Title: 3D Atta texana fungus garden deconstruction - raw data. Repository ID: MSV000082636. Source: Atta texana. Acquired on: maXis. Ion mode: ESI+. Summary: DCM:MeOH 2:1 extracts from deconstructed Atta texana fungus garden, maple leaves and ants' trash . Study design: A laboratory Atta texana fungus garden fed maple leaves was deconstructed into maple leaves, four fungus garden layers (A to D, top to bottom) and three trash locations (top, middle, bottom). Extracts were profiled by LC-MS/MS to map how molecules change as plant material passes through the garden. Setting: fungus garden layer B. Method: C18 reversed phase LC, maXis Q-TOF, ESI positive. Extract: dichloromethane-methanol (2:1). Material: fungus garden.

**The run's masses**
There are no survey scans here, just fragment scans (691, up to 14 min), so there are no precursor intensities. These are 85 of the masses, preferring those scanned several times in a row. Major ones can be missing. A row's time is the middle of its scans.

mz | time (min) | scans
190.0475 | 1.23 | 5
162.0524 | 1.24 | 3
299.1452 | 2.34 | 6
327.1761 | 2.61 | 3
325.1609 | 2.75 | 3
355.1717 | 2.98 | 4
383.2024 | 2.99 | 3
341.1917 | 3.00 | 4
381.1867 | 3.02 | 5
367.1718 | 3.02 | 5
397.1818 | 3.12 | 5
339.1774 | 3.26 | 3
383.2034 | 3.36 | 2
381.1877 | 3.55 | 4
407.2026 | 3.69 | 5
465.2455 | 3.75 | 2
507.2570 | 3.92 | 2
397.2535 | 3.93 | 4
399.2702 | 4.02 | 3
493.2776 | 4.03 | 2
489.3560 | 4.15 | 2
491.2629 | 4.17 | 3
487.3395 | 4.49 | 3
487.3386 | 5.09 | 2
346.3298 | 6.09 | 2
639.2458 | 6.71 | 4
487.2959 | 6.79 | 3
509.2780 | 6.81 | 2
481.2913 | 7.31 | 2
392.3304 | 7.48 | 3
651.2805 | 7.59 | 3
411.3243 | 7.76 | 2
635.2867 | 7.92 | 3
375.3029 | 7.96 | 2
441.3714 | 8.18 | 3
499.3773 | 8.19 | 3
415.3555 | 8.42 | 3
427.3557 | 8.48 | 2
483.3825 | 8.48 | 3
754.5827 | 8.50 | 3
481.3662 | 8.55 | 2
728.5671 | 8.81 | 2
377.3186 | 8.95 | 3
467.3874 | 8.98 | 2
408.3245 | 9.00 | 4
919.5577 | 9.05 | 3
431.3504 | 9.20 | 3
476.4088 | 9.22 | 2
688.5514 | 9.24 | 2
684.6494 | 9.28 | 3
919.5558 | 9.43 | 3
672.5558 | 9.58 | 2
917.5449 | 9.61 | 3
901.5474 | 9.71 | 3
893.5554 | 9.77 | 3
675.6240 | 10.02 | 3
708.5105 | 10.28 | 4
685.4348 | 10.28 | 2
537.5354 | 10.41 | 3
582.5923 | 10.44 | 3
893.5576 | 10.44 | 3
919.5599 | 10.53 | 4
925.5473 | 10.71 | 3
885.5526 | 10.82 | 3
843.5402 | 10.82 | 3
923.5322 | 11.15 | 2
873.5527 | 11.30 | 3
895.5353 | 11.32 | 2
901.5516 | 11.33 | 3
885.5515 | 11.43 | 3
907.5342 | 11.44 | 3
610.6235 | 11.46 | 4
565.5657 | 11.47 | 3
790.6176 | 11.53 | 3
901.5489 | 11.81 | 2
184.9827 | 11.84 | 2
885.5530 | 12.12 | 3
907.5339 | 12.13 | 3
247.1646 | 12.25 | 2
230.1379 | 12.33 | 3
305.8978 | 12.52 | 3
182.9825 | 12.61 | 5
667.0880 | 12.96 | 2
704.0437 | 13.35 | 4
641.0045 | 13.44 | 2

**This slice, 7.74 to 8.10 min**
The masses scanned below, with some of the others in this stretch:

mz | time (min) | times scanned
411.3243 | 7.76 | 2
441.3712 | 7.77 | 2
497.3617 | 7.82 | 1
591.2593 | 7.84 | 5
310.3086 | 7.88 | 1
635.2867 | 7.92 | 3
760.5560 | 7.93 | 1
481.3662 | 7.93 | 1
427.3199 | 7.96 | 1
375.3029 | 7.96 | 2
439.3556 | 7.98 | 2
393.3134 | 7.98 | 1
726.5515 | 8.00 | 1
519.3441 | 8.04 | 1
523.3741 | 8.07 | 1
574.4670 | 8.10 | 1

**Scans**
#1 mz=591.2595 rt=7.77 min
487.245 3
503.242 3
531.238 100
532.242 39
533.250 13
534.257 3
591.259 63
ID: C35H35N4O5+; most likely C35H34N4O5 as [M+H]+. No structure assigned. This scan alone may not settle the call.
Peak formulas, by exact mass:
591.259 C35H35N4O5+ (precursor)
531.238 C33H31N4O3+ (C2H4O2 lost)

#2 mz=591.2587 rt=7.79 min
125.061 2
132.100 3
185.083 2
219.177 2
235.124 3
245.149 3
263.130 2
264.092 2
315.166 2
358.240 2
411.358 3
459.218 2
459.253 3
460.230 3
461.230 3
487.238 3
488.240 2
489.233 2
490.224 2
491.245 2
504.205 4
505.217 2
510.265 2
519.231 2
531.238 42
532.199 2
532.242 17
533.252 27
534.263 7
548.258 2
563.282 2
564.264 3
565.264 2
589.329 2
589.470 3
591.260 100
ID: Tentative composition C35H35N4O5+. This scan alone may not settle the call.
Peak formulas, by exact mass:
591.260 C35H35N4O5+ (precursor)
534.263 C33H34N4O3+•
533.252 C33H33N4O3+ (C2H2O2 lost)
531.238 C33H31N4O3+ (C2H4O2 lost)
491.245 C31H31N4O2+
487.238 C33H31N2O2+
459.218 C30H27N4O+
315.166 C13H23N4O5+
263.130 C16H15N4+
245.149 C11H21N2O4+
185.083 C10H9N4+

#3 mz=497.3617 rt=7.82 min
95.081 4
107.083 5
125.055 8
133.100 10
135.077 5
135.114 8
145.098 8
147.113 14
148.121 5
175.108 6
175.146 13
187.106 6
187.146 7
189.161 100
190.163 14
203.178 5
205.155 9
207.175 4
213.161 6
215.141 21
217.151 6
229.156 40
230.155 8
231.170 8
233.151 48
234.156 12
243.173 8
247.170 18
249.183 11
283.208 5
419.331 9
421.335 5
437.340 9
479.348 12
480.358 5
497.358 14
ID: The ion is C32H49O4+. This scan alone may not settle the call. Some main peaks are unassigned, so the spectrum may be mixed.

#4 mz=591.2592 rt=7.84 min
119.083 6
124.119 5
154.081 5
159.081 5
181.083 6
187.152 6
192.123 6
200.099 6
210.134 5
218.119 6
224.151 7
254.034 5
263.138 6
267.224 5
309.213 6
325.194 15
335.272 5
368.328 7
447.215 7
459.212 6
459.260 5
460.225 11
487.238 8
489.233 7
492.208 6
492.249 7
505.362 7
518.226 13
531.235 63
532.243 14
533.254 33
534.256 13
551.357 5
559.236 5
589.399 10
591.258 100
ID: Tentative composition C35H35N4O5+. This scan alone may not settle the call.

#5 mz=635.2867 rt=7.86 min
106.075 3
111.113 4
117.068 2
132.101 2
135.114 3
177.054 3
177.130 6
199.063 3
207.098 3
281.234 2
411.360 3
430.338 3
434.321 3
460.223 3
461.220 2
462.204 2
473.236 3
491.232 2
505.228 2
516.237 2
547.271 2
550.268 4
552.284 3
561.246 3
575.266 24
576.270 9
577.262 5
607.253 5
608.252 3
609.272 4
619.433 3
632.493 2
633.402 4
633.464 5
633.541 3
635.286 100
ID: Tentative composition C37H39N4O6+. This scan alone may not settle the call.
Peak formulas, by exact mass:
635.286 C37H39N4O6+ (precursor)
609.272 C35H37N4O6+ (C2H2 lost)
607.253 C35H35N4O6+ (C2H4 lost)
575.266 C35H35N4O4+ (C2H4O2 lost)
552.284 C34H38N3O4+ (C3HNO2 lost)
550.268 C34H36N3O4+ (C3H3NO2 lost)
547.271 C34H35N4O3+ (C3H4O3 lost)
516.237 C31H34NO6+
505.228 C36H29N2O+
491.232 C32H31N2O3+
460.223 C27H30N3O4+
207.098 C7H15N2O5+
199.063 C12H9NO2+•
177.054 C10H9O3+
135.114 C5H15N2O2+

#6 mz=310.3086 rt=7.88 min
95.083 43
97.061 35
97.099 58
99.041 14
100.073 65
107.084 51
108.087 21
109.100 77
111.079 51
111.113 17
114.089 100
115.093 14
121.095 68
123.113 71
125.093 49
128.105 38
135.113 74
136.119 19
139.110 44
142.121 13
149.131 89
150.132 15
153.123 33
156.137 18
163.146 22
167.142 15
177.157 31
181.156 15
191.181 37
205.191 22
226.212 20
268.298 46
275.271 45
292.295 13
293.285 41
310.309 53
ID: Tentative composition C20H40NO+. Some main peaks are unassigned, so the spectrum may be mixed.

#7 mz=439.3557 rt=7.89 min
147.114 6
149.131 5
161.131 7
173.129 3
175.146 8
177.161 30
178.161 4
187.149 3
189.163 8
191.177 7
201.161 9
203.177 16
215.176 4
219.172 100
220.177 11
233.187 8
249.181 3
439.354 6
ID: Tentative composition C30H47O2+. This scan alone may not settle the call. Some main peaks are unassigned, so the spectrum may be mixed.

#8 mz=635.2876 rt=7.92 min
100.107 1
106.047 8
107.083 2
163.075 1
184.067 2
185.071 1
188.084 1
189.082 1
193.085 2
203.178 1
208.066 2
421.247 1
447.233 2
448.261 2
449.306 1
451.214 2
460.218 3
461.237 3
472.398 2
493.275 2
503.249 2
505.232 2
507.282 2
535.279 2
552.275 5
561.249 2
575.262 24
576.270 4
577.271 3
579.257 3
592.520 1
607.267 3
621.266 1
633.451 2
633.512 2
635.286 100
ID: Tentative composition C37H39N4O6+. This scan alone may not settle the call.
Peak formulas, by exact mass:
635.286 C37H39N4O6+ (precursor)
607.267 C36H37N3O6+•
579.257 C34H35N4O5+ (C3H4O lost)
577.271 C36H37N2O5+ (CH2N2O lost)
576.270 C35H36N4O4+•
575.262 C35H35N4O4+ (C2H4O2 lost)
561.249 C34H33N4O4+ (C3H6O2 lost)
552.275 C35H38NO5+ (C2HN3O lost)
505.232 C29H33N2O6+
493.275 C34H37O3+
447.233 C32H31O2+
421.247 C26H33N2O3+
193.085 C11H13O3+
185.071 C11H9N2O+
163.075 C10H11O2+

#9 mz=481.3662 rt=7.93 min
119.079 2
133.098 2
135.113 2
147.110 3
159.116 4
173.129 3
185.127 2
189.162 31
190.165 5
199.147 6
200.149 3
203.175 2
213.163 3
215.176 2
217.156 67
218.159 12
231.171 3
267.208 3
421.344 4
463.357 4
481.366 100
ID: The ion is C32H49O3+. This scan alone may not settle the call. Some main peaks are unassigned, so the spectrum may be mixed.

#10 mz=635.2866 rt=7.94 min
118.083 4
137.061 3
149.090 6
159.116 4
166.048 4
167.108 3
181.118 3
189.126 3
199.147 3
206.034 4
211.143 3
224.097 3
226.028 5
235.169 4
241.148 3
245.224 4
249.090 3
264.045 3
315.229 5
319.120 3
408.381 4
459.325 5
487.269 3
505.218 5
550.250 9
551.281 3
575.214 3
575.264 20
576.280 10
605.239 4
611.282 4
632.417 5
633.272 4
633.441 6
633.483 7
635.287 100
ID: Tentative composition C37H39N4O6+. This scan alone may not settle the call.

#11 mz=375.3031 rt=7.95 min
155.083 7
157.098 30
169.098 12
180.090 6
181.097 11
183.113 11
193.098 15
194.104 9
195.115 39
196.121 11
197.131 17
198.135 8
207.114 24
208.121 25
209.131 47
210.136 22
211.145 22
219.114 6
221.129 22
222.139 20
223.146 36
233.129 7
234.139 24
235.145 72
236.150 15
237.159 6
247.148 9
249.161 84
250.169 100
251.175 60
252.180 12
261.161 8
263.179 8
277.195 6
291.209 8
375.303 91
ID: Tentative composition C28H39+. This scan alone may not settle the call. Some main peaks are unassigned, so the spectrum may be mixed.

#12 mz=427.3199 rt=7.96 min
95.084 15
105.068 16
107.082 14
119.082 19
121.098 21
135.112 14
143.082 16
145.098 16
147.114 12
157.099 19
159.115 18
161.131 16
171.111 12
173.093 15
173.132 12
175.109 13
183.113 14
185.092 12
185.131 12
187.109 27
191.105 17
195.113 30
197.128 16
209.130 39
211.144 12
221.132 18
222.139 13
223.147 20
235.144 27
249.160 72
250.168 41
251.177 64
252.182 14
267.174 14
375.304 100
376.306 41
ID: Tentative composition C28H43O3+. This scan alone may not settle the call. Some main peaks are unassigned, so the spectrum may be mixed.

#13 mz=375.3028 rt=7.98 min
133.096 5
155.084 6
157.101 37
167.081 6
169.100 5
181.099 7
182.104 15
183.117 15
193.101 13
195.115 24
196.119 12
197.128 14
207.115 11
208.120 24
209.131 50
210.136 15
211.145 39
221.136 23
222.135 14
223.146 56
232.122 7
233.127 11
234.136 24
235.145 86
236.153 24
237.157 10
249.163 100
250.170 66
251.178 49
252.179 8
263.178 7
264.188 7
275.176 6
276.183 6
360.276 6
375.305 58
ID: Tentative composition C28H39+. This scan alone may not settle the call. Some main peaks are unassigned, so the spectrum may be mixed.

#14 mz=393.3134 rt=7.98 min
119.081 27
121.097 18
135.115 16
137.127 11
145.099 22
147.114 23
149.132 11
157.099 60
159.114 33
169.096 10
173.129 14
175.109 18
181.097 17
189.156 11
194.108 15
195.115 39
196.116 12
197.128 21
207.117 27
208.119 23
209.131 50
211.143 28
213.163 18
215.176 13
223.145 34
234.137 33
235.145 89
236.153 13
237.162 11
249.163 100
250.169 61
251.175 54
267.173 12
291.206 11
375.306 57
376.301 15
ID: By mass alone: 149.132 C11H17+, 121.097 C4H13N2O2+, 119.081 C4H11N2O2+.

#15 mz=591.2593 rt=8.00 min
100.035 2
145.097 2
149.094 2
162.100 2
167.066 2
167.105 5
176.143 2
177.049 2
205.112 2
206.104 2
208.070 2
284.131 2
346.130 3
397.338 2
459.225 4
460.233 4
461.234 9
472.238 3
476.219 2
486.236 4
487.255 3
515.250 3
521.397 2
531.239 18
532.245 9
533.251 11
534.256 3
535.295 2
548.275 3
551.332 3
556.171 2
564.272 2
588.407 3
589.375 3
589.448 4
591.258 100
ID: Tentative composition C35H35N4O5+. This scan alone may not settle the call.

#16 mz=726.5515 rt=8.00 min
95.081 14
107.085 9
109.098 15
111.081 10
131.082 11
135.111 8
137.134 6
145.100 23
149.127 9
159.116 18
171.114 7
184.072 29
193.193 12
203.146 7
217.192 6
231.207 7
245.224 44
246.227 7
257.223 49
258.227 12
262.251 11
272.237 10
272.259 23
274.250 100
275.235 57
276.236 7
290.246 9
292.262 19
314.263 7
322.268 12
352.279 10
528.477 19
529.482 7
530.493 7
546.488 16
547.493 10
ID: C41H76NO9+; most likely C41H75NO9 as [M+H]+. No structure assigned.

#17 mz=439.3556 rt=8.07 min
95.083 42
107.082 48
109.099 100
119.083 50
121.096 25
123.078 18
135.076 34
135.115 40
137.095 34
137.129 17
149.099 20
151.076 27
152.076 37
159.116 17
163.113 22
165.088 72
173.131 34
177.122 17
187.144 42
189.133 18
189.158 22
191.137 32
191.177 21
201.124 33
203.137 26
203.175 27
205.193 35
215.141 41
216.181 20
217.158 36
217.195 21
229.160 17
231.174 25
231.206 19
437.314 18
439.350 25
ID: The ion is C30H47O2+. Some main peaks are unassigned, so the spectrum may be mixed.

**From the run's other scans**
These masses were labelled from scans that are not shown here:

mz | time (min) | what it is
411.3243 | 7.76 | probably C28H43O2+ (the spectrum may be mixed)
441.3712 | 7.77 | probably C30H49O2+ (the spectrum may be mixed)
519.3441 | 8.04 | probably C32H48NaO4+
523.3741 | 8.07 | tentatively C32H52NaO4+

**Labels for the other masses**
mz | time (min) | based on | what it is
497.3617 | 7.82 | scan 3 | probably C32H49O4+ (the spectrum may be mixed)
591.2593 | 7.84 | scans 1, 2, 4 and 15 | probably C35H34N4O5 [M+H]+
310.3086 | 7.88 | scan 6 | tentatively C20H40NO+ (the spectrum may be mixed)
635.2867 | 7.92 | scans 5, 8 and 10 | tentatively C37H39N4O6+
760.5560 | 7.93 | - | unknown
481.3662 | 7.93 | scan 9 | probably C32H49O3+ (the spectrum may be mixed)
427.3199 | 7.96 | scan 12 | tentatively C28H43O3+ (the spectrum may be mixed)
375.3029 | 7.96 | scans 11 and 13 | tentatively C28H39+ (the spectrum may be mixed)
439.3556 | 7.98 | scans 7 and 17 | tentatively C30H47O2+ (the spectrum may be mixed)
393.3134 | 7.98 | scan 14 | unknown
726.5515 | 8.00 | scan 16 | probably C41H75NO9 [M+H]+
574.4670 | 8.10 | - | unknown